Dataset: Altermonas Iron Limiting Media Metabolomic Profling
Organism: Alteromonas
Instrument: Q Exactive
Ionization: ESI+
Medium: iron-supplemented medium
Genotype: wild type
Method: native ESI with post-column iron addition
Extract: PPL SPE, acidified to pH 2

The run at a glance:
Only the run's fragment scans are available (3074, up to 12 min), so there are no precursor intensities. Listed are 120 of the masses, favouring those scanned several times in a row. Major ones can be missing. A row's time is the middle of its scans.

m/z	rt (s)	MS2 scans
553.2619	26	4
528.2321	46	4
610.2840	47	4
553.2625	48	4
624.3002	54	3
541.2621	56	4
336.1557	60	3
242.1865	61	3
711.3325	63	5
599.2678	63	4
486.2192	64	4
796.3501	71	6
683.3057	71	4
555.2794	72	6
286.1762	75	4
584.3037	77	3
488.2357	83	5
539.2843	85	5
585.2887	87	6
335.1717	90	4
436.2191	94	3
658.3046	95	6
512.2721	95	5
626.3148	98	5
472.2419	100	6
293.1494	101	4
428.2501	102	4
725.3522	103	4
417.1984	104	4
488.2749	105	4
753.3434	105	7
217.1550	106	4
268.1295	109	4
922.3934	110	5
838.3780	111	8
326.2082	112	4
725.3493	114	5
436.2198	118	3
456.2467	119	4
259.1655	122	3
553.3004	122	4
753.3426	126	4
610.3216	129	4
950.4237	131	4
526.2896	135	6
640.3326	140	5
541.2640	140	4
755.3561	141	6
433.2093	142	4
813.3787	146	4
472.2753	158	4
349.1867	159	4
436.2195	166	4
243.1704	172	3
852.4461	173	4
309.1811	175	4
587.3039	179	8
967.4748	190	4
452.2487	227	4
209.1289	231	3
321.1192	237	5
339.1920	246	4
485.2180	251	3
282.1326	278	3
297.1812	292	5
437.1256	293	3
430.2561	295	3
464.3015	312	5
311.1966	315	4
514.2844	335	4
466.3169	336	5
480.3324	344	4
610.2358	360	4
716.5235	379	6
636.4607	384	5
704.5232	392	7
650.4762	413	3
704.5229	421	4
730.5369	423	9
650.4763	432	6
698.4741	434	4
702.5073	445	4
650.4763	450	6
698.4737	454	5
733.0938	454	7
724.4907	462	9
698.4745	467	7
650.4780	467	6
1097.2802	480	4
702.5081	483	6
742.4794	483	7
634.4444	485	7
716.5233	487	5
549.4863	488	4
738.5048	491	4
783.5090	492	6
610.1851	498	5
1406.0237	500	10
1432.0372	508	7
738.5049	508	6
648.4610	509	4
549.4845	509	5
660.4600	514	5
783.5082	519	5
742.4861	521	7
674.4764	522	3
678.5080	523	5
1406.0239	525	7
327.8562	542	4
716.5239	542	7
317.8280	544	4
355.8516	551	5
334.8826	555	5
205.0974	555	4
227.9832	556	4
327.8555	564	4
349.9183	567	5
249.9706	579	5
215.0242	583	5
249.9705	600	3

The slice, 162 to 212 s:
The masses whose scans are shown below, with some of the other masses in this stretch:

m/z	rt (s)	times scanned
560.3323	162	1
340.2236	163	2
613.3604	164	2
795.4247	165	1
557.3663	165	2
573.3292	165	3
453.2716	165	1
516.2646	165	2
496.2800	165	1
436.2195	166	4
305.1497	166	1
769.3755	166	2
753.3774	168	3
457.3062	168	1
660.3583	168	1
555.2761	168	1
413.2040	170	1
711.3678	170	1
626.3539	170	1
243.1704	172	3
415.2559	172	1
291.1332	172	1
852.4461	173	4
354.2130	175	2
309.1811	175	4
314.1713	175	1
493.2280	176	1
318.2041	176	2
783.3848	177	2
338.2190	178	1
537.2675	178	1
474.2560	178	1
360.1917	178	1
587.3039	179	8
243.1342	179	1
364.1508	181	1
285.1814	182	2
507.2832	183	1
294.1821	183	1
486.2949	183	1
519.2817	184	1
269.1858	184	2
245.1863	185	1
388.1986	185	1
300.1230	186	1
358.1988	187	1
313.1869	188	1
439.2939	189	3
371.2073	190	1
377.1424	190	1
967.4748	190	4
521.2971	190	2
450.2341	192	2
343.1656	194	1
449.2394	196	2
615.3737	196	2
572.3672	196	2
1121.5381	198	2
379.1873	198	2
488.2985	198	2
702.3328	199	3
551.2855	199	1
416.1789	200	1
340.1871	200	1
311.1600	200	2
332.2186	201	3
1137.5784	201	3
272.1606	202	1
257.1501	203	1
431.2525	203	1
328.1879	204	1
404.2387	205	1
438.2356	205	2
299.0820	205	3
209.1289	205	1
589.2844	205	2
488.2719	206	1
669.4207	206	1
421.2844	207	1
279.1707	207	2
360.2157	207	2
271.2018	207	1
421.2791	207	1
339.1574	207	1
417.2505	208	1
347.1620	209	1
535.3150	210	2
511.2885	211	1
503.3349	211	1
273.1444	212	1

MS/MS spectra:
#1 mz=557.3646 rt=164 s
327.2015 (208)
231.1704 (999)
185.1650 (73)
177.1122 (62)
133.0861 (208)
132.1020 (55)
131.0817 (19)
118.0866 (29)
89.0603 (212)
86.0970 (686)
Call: Tentative composition C26H49N6O7+.
Assigned peaks:
- 231.1704: C11H23N2O3+
- 185.1650: C10H21N2O+
- 132.1020: C6H14NO2+
- 86.0970: C5H12N+

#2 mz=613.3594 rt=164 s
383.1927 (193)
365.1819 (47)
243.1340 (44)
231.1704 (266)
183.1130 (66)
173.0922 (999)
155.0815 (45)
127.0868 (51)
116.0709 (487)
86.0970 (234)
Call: Tentative composition C28H49N6O9+.
Assigned peaks:
- 383.1927: C17H27N4O6+
- 243.1340: C11H19N2O4+
- 231.1704: C11H23N2O3+
- 183.1130: C9H15N2O2+
- 173.0922: C7H13N2O3+
- 155.0815: C7H11N2O2+
- 127.0868: C6H11N2O+
- 116.0709: C5H10NO2+
- 86.0970: C5H12N+

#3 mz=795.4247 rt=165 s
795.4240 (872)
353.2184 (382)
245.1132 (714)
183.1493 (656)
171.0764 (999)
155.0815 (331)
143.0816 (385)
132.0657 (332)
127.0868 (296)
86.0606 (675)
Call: By mass alone: 171.0764 C7H11N2O3+, 155.0815 C7H11N2O2+, 143.0816 C6H11N2O2+, 132.0657 C5H10NO3+, 127.0868 C6H11N2O+, 86.0606 C4H8NO+.

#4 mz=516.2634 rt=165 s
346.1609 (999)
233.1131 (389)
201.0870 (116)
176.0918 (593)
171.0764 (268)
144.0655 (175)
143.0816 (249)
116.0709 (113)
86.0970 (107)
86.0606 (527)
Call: By mass alone: 171.0764 C7H11N2O3+, 144.0655 C6H10NO3+, 143.0816 C6H11N2O2+, 116.0709 C5H10NO2+, 86.0970 C5H12N+, 86.0606 C4H8NO+.

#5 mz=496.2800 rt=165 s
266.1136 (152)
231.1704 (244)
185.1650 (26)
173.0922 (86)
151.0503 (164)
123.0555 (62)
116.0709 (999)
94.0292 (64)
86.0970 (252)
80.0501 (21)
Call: By mass alone: 173.0922 C7H13N2O3+, 123.0555 C6H7N2O+, 116.0709 C5H10NO2+, 94.0292 C5H4NO+, 86.0970 C5H12N+.

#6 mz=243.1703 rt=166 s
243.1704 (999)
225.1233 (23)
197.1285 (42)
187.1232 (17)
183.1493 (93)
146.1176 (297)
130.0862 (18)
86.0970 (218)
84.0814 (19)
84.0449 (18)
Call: C12H23N2O3+; most likely C12H22N2O3 as [M+H]+. No structure assigned. Likely class: Carboxylic acids and derivatives.
Assigned peaks:
- 243.1704: precursor
- 197.1285: C10H17N2O2+ (loss of C2H6O)
- 183.1493: C10H19N2O+ (loss of C2H4O2)
- 146.1176: C7H16NO2+ (loss of C5H7NO)
- 130.0862: C6H12NO2+
- 86.0970: C5H12N+
- 84.0814: C5H10N+
- 84.0449: C4H6NO+

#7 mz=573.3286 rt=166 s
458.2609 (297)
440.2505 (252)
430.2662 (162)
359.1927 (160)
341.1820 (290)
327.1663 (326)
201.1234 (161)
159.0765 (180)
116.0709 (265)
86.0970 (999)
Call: By mass alone: 159.0765 C6H11N2O3+, 116.0709 C5H10NO2+, 86.0970 C5H12N+.

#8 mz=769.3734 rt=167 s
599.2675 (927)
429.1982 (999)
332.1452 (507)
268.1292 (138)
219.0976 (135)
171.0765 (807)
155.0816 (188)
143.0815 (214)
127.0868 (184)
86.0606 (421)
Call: By mass alone: 171.0765 C7H11N2O3+, 155.0816 C7H11N2O2+, 143.0815 C6H11N2O2+, 127.0868 C6H11N2O+, 86.0606 C4H8NO+.

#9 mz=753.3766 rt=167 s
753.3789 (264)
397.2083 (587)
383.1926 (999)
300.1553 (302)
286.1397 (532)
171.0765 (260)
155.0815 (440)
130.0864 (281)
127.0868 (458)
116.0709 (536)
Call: By mass alone: 171.0765 C7H11N2O3+, 155.0815 C7H11N2O2+, 130.0864 C6H12NO2+, 127.0868 C6H11N2O+, 116.0709 C5H10NO2+. Tentative formulas, best first: C32H57N4O16+ 0.18.

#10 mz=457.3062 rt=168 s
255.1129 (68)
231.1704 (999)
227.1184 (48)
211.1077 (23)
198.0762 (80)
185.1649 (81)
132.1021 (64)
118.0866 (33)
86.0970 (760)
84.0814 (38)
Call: Tentative composition C27H41N2O4+.
Assigned peaks:
- 255.1129: C15H15N2O2+
- 231.1704: C11H23N2O3+
- 227.1184: C14H15N2O+
- 198.0762: C9H12NO4+
- 185.1649: C10H21N2O+
- 132.1021: C6H14NO2+
- 86.0970: C5H12N+

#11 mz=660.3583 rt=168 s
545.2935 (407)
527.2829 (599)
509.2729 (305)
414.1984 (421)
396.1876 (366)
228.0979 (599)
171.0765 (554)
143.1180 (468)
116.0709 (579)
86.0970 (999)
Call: C28H50N7O11+; most likely C28H49N7O11 as [M+H]+. No structure assigned.
Assigned peaks:
- 545.2935: C23H41N6O9+
- 527.2829: C23H39N6O8+
- 228.0979: C9H14N3O4+
- 171.0765: C7H11N2O3+
- 143.1180: C7H15N2O+
- 116.0709: C5H10NO2+
- 86.0970: C5H12N+

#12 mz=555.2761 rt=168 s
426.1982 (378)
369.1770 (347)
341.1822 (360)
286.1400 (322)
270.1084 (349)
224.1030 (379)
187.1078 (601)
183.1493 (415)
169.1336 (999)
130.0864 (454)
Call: By mass alone: 169.1336 C9H17N2O+, 130.0864 C6H12NO2+.

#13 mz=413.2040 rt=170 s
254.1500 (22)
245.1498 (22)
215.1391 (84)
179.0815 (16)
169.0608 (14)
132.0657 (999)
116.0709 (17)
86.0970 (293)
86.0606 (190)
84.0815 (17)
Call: C18H29N4O7+; most likely C18H28N4O7 as [M+H]+. No structure assigned.
Assigned peaks:
- 215.1391: C10H19N2O3+
- 132.0657: C5H10NO3+
- 86.0970: C5H12N+
- 86.0606: C4H8NO+

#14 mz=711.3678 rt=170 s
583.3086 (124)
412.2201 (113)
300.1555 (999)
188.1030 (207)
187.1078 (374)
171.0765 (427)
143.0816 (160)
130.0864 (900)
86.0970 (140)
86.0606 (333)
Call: By mass alone: 171.0765 C7H11N2O3+, 143.0816 C6H11N2O2+, 130.0864 C6H12NO2+, 86.0970 C5H12N+, 86.0606 C4H8NO+.

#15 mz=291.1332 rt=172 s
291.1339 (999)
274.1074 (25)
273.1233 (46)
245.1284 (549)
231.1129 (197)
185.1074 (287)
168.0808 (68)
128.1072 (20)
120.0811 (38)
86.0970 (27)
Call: Tentative composition C15H19N2O4+.
Assigned peaks:
- 291.1339: precursor
- 274.1074: C15H16NO4+ (loss of NH3)
- 273.1233: C15H17N2O3+ (loss of H2O)
- 245.1284: C14H17N2O2+ (loss of CH2O2)
- 231.1129: C13H15N2O2+ (loss of C2H4O2)
- 185.1074: C12H13N2+
- 168.0808: C12H10N+
- 120.0811: C8H10N+
- 86.0970: C5H12N+

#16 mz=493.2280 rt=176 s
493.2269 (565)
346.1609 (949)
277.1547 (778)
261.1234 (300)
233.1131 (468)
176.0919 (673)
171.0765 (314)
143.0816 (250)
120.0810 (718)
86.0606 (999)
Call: By mass alone: 171.0765 C7H11N2O3+, 143.0816 C6H11N2O2+, 120.0810 C8H10N+, 86.0606 C4H8NO+.

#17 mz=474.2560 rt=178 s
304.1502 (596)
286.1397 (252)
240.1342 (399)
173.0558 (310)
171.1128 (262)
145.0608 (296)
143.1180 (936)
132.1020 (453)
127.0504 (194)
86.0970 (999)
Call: C20H36N5O8+; most likely C20H35N5O8 as [M+H]+. No structure assigned.
Assigned peaks:
- 304.1502: C12H22N3O6+
- 286.1397: C12H20N3O5+
- 240.1342: C11H18N3O3+
- 173.0558: C6H9N2O4+
- 171.1128: C8H15N2O2+
- 145.0608: C5H9N2O3+
- 143.1180: C7H15N2O+
- 132.1020: C6H14NO2+
- 127.0504: C5H7N2O2+
- 86.0970: C5H12N+

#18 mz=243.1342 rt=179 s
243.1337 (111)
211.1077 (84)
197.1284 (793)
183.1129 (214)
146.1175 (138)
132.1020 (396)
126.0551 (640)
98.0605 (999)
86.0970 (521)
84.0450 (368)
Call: C11H19N2O4+; most likely C11H18N2O4 as [M+H]+. No structure assigned. A better scan would help confirm this.
Assigned peaks:
- 243.1337: precursor
- 211.1077: C10H15N2O3+ (loss of CH4O)
- 197.1284: C10H17N2O2+ (loss of CH2O2)
- 183.1129: C9H15N2O2+ (loss of C2H4O2)
- 146.1175: C7H16NO2+ (loss of C4H3NO2)
- 132.1020: C6H14NO2+
- 126.0551: C6H8NO2+
- 98.0605: C5H8NO+
- 86.0970: C5H12N+
- 84.0450: C4H6NO+
Possible structures for C11H18N2O4 [M+H]+ (probability):
- 0.07 3-(5-butan-2-yl-3,6-dioxopiperazin-2-yl)propanoic acid, CCC(C)C1NC(=O)C(CCC(=O)O)NC1=O
- 0.05 PyroglutamylIsoleucine, CCC(C)C(NC(=O)C1CCC(=O)N1)C(=O)O
- 0.05 Pyroglutamylleucine, CC(C)CC(NC(=O)C1CCC(=O)N1)C(=O)O
- 0.83 not listed

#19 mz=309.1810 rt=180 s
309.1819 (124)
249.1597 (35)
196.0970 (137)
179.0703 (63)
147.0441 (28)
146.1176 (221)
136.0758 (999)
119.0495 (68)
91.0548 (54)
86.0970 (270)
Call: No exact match. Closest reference: H-Tyr-Leu-OH, CC(C)CC(NC(=O)C(N)Cc1ccc(O)cc1)C(=O)O ([M+H]+ 295.1652), shifted by +14.0157 (+CH2). (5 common, 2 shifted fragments) Likely C16H24N2O4, observed as [M+H]+. Likely change: one more CH2 (methylated form or homolog). The link is tentative.
Assigned peaks:
- 309.1819: precursor
- 249.1597: C14H21N2O2+ (loss of C2H4O2)
- 147.0441: C9H7O2+
- 146.1176: C7H16NO2+
- 136.0758: C8H10NO+
- 119.0495: C8H7O+
- 91.0548: C7H7+
- 86.0970: C5H12N+

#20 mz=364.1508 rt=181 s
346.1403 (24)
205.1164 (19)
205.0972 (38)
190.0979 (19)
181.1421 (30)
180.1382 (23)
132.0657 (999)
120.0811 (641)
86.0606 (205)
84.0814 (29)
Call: C17H22N3O6+; most likely C17H21N3O6 as [M+H]+. No structure assigned.
Assigned peaks:
- 132.0657: C5H10NO3+
- 120.0811: C8H10N+
- 86.0606: C4H8NO+
Possible structures for C17H21N3O6 [M+H]+ (probability):
- 0.14 O=CNCC(=O)NC(Cc1ccccc1)C(=O)N1CC(O)CC1C(=O)O (in silico)
- 0.03 O=CNC(Cc1ccccc1)C(=O)NCC(=O)N1CC(O)CC1C(=O)O (in silico)
- 0.83 not listed

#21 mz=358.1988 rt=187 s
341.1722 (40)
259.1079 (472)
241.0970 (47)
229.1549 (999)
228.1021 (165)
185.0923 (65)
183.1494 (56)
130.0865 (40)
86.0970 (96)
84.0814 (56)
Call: C16H28N3O6+; most likely C16H27N3O6 as [M+H]+. No structure assigned.
Assigned peaks:
- 259.1079: C14H15N2O3+
- 241.0970: C14H13N2O2+
- 229.1549: C11H21N2O3+
- 228.1021: C14H14NO2+
- 185.0923: C8H13N2O3+
- 183.1494: C10H19N2O+
- 86.0970: C5H12N+
- 84.0814: C5H10N+

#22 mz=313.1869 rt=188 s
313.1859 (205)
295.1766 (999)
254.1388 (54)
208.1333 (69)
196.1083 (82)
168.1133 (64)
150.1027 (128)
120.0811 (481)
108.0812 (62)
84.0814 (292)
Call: C14H25N4O4+; most likely C14H24N4O4 as [M+H]+. No structure assigned.
Assigned peaks:
- 313.1859: precursor
- 295.1766: C14H23N4O3+ (loss of H2O)
- 254.1388: C13H20NO4+ (loss of CH5N3)
- 208.1333: C12H18NO2+
- 196.1083: C9H14N3O2+
- 168.1133: C8H14N3O+
- 150.1027: C8H12N3+
- 120.0811: C8H10N+
- 108.0812: C7H10N+
- 84.0814: C5H10N+

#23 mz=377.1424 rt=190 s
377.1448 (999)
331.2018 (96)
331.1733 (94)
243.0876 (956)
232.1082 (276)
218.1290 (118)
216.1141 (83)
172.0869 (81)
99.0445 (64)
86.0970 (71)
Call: By mass alone: 172.0869 C10H10N3+, 99.0445 C5H7O2+, 86.0970 C5H12N+.

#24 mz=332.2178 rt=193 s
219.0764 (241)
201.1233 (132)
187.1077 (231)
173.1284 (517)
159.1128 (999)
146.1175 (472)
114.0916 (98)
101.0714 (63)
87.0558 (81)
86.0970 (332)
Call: C15H30N3O5+; most likely C15H29N3O5 as [M+H]+. No structure assigned.
Assigned peaks:
- 201.1233: C9H17N2O3+
- 187.1077: C8H15N2O3+
- 173.1284: C8H17N2O2+
- 159.1128: C7H15N2O2+
- 146.1175: C7H16NO2+
- 114.0916: C6H12NO+
- 101.0714: C4H9N2O+
- 87.0558: C3H7N2O+
- 86.0970: C5H12N+

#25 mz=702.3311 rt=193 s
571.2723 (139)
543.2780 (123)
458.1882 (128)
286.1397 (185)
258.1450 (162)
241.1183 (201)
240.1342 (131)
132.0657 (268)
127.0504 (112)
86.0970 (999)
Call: C29H48N7O13+; most likely C29H47N7O13 as [M+H]+. No structure assigned.
Assigned peaks:
- 571.2723: C24H39N6O10+
- 286.1397: C12H20N3O5+
- 258.1450: C11H20N3O4+
- 241.1183: C11H17N2O4+
- 240.1342: C11H18N3O3+
- 132.0657: C5H10NO3+
- 127.0504: C5H7N2O2+
- 86.0970: C5H12N+

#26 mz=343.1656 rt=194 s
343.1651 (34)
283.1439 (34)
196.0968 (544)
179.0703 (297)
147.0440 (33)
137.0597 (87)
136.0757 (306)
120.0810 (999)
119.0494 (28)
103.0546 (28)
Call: C19H23N2O4+; most likely C19H22N2O4 as [M+H]+. No structure assigned. Likely class: Carboxylic acids and derivatives.
Assigned peaks:
- 343.1651: precursor
- 196.0968: C10H14NO3+
- 179.0703: C10H11O3+
- 137.0597: C8H9O2+
- 136.0757: C8H10NO+
- 120.0810: C8H10N+
Possible structures for C19H22N2O4 [M+H]+ (probability):
- 0.19 COC(=O)C(Cc1ccc(O)cc1)NC(=O)C(N)Cc1ccccc1 (in silico)
- 0.81 not listed

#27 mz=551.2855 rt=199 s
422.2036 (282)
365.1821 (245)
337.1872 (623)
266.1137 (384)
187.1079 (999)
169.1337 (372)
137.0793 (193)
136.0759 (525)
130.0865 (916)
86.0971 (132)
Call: By mass alone: 169.1337 C9H17N2O+, 136.0759 C8H10NO+, 130.0865 C6H12NO2+, 86.0971 C5H12N+.

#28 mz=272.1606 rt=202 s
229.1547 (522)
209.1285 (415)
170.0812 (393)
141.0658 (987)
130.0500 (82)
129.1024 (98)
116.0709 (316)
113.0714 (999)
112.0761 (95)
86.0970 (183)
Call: C12H22N3O4+; most likely C12H21N3O4 as [M+H]+. No structure assigned.
Assigned peaks:
- 229.1547: C11H21N2O3+ (loss of HNCO)
- 209.1285: C11H17N2O2+ (loss of CH5NO2)
- 170.0812: C8H12NO3+
- 141.0658: C6H9N2O2+
- 130.0500: C5H8NO3+
- 129.1024: C6H13N2O+
- 116.0709: C5H10NO2+
- 113.0714: C5H9N2O+
- 112.0761: C6H10NO+
- 86.0970: C5H12N+

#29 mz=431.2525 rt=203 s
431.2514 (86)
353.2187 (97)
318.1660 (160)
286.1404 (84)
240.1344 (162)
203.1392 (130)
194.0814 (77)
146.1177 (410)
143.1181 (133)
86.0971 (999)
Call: By mass alone: 146.1177 C7H16NO2+, 143.1181 C7H15N2O+, 86.0971 C5H12N+.

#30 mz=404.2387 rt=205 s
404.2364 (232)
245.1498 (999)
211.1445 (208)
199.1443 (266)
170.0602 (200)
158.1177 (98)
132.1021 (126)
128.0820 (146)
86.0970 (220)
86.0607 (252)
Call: C18H34N3O7+; most likely C18H33N3O7 as [M+H]+. No structure assigned.
Assigned peaks:
- 404.2364: precursor
- 245.1498: C11H21N2O4+
- 211.1445: C11H19N2O2+
- 199.1443: C10H19N2O2+
- 170.0602: C11H8NO+
- 158.1177: C8H16NO2+
- 132.1021: C6H14NO2+
- 128.0820: C5H10N3O+
- 86.0970: C5H12N+
- 86.0607: C4H8NO+

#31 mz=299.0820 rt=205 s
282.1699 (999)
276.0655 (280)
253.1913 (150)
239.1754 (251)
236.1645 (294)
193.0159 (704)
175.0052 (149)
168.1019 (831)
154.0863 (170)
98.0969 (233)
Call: Reads as iron adduct ion (FeC12H21NO4+).

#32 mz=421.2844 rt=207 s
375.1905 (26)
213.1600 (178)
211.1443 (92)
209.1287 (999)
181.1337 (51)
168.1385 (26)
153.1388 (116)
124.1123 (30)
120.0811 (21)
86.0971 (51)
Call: By mass alone: 153.1388 C9H17N2+, 86.0971 C5H12N+. Tentative formulas, best first: C27H37N2O2+ 0.26.

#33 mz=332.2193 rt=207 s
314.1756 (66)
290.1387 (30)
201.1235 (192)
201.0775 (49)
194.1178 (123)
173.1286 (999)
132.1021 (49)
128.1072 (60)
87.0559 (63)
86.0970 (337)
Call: C15H30N3O5+; most likely C15H29N3O5 as [M+H]+. No structure assigned.
Assigned peaks:
- 201.1235: C9H17N2O3+
- 173.1286: C8H17N2O2+
- 132.1021: C6H14NO2+
- 128.1072: C7H14NO+
- 87.0559: C3H7N2O+
- 86.0970: C5H12N+
Possible structures for C15H29N3O5 [M+H]+ (probability):
- 0.16 Ser-Ile-Ile, CCC(C)C(NC(=O)C(NC(=O)C(N)CO)C(C)CC)C(=O)O
- 0.10 Ser-Ile-Leu, CCC(C)C(NC(=O)C(N)CO)C(=O)NC(CC(C)C)C(=O)O
- 0.04 Ser-Leu-Leu, CC(C)CC(NC(=O)C(CC(C)C)NC(=O)C(N)CO)C(=O)O
- 0.04 Ser-Leu-Ile, CCC(C)C(NC(=O)C(CC(C)C)NC(=O)C(N)CO)C(=O)O
- 0.66 not listed

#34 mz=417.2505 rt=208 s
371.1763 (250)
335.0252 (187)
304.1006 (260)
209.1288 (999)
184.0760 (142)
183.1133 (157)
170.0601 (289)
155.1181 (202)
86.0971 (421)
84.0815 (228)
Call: The ion at 209.1288 would be the monomer if this is a proton-bound dimer. By mass alone: 155.1181 C8H15N2O+, 86.0971 C5H12N+, 84.0815 C5H10N+.

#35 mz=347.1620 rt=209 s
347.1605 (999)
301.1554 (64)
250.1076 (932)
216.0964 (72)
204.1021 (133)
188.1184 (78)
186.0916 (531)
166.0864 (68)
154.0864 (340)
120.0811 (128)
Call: C18H23N2O5+; most likely C18H22N2O5 as [M+H]+. No structure assigned. Likely class: Carboxylic acids and derivatives.
Assigned peaks:
- 347.1605: precursor
- 301.1554: C17H21N2O3+ (loss of CH2O2)
- 250.1076: C13H16NO4+ (loss of C5H7NO)
- 204.1021: C12H14NO2+
- 186.0916: C12H12NO+
- 166.0864: C9H12NO2+
- 154.0864: C8H12NO2+
- 120.0811: C8H10N+

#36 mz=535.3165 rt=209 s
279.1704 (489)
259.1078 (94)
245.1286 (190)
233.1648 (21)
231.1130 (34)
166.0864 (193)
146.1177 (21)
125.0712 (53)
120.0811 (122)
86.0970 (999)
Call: Tentative formulas, best first: C32H43N2O5+ 0.54. The first would be C32H42N2O5 as [M+H]+. If C32H43N2O5+: assigned product ions: 279.1704 C15H23N2O3+, 259.1078 C14H15N2O3+, 245.1286 C14H17N2O2+, 166.0864 C9H12NO2+, 125.0712 C6H9N2O+, 120.0811 C8H10N+, 86.0970 C5H12N+.

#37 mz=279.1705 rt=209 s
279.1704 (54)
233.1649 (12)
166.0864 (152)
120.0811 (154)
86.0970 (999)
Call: [M+H]+ of C15H22N2O3; probably H-Leu-Phe-OH, CC(C)CC(N)C(=O)NC(Cc1ccccc1)C(=O)O or a near isomer.
Assigned peaks:
- 279.1704: precursor
- 166.0864: C9H12NO2+
- 120.0811: C8H10N+
- 86.0970: C5H12N+
Possible structures for C15H22N2O3 [M+H]+ (probability):
- 0.26 H-Leu-Phe-OH, CC(C)CC(N)C(=O)NC(Cc1ccccc1)C(=O)O
- 0.06 H-Ile-Phe, CCC(C)C(N)C(=O)NC(Cc1ccccc1)C(=O)O
- 0.68 not listed

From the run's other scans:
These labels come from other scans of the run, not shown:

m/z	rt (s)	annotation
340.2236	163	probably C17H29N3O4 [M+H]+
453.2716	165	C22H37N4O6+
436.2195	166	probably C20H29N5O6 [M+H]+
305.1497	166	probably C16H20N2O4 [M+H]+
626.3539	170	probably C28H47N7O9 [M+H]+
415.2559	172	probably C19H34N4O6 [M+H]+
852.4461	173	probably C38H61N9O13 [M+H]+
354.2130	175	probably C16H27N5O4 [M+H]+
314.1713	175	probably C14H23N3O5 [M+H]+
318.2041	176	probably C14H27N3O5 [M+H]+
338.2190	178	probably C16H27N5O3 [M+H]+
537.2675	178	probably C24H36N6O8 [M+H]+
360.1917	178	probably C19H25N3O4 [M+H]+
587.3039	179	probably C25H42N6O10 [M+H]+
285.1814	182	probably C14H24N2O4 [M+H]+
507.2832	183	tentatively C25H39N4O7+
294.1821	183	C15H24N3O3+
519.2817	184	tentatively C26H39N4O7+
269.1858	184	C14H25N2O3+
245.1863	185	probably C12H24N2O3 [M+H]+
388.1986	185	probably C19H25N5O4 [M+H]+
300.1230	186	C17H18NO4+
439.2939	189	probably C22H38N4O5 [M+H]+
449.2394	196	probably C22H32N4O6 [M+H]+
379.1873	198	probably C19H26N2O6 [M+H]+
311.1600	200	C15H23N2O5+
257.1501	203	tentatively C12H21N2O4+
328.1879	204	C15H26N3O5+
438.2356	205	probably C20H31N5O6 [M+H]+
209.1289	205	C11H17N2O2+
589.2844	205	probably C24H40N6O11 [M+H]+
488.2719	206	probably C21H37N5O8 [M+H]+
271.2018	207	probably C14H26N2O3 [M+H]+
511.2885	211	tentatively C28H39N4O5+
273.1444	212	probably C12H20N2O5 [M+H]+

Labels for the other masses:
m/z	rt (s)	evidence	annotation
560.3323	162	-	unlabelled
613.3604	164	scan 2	tentatively C28H49N6O9+
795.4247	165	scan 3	unlabelled
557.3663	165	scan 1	tentatively C26H49N6O7+
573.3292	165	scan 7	unlabelled
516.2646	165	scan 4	unlabelled
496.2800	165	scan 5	unlabelled
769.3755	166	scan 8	unlabelled
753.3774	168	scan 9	unlabelled
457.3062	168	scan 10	tentatively C27H41N2O4+
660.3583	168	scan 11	probably C28H49N7O11 [M+H]+
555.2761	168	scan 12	unlabelled
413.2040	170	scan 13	probably C18H28N4O7 [M+H]+
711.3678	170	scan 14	unlabelled
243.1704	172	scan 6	probably C12H22N2O3 [M+H]+
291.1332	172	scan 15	tentatively C15H19N2O4+
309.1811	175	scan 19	probably C16H24N2O4 [M+H]+
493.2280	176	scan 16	unlabelled
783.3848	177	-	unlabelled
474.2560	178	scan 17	probably C20H35N5O8 [M+H]+
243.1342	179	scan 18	probably C11H18N2O4 [M+H]+
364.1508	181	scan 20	probably C17H21N3O6 [M+H]+
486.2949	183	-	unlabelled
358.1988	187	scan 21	probably C16H27N3O6 [M+H]+
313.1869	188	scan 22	probably C14H24N4O4 [M+H]+
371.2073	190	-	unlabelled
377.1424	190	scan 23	unlabelled
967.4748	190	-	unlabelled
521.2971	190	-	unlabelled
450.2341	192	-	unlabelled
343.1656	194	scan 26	probably C19H22N2O4 [M+H]+
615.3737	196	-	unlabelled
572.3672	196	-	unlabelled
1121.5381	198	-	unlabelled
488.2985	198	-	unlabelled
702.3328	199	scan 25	probably C29H47N7O13 [M+H]+
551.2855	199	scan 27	unlabelled
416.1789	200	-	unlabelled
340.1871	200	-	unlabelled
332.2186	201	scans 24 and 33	probably C15H29N3O5 [M+H]+
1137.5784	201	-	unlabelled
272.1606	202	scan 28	probably C12H21N3O4 [M+H]+
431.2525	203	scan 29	unlabelled
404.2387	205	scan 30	probably C18H33N3O7 [M+H]+
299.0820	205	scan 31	probably an iron adduct ion
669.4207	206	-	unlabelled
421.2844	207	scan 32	unlabelled
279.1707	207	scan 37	likely H-Leu-Phe-OH or an isomer, C15H22N2O3 [M+H]+
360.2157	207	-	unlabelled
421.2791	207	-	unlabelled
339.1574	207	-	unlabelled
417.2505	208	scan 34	unlabelled
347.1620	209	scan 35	probably C18H22N2O5 [M+H]+
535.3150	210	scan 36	unlabelled
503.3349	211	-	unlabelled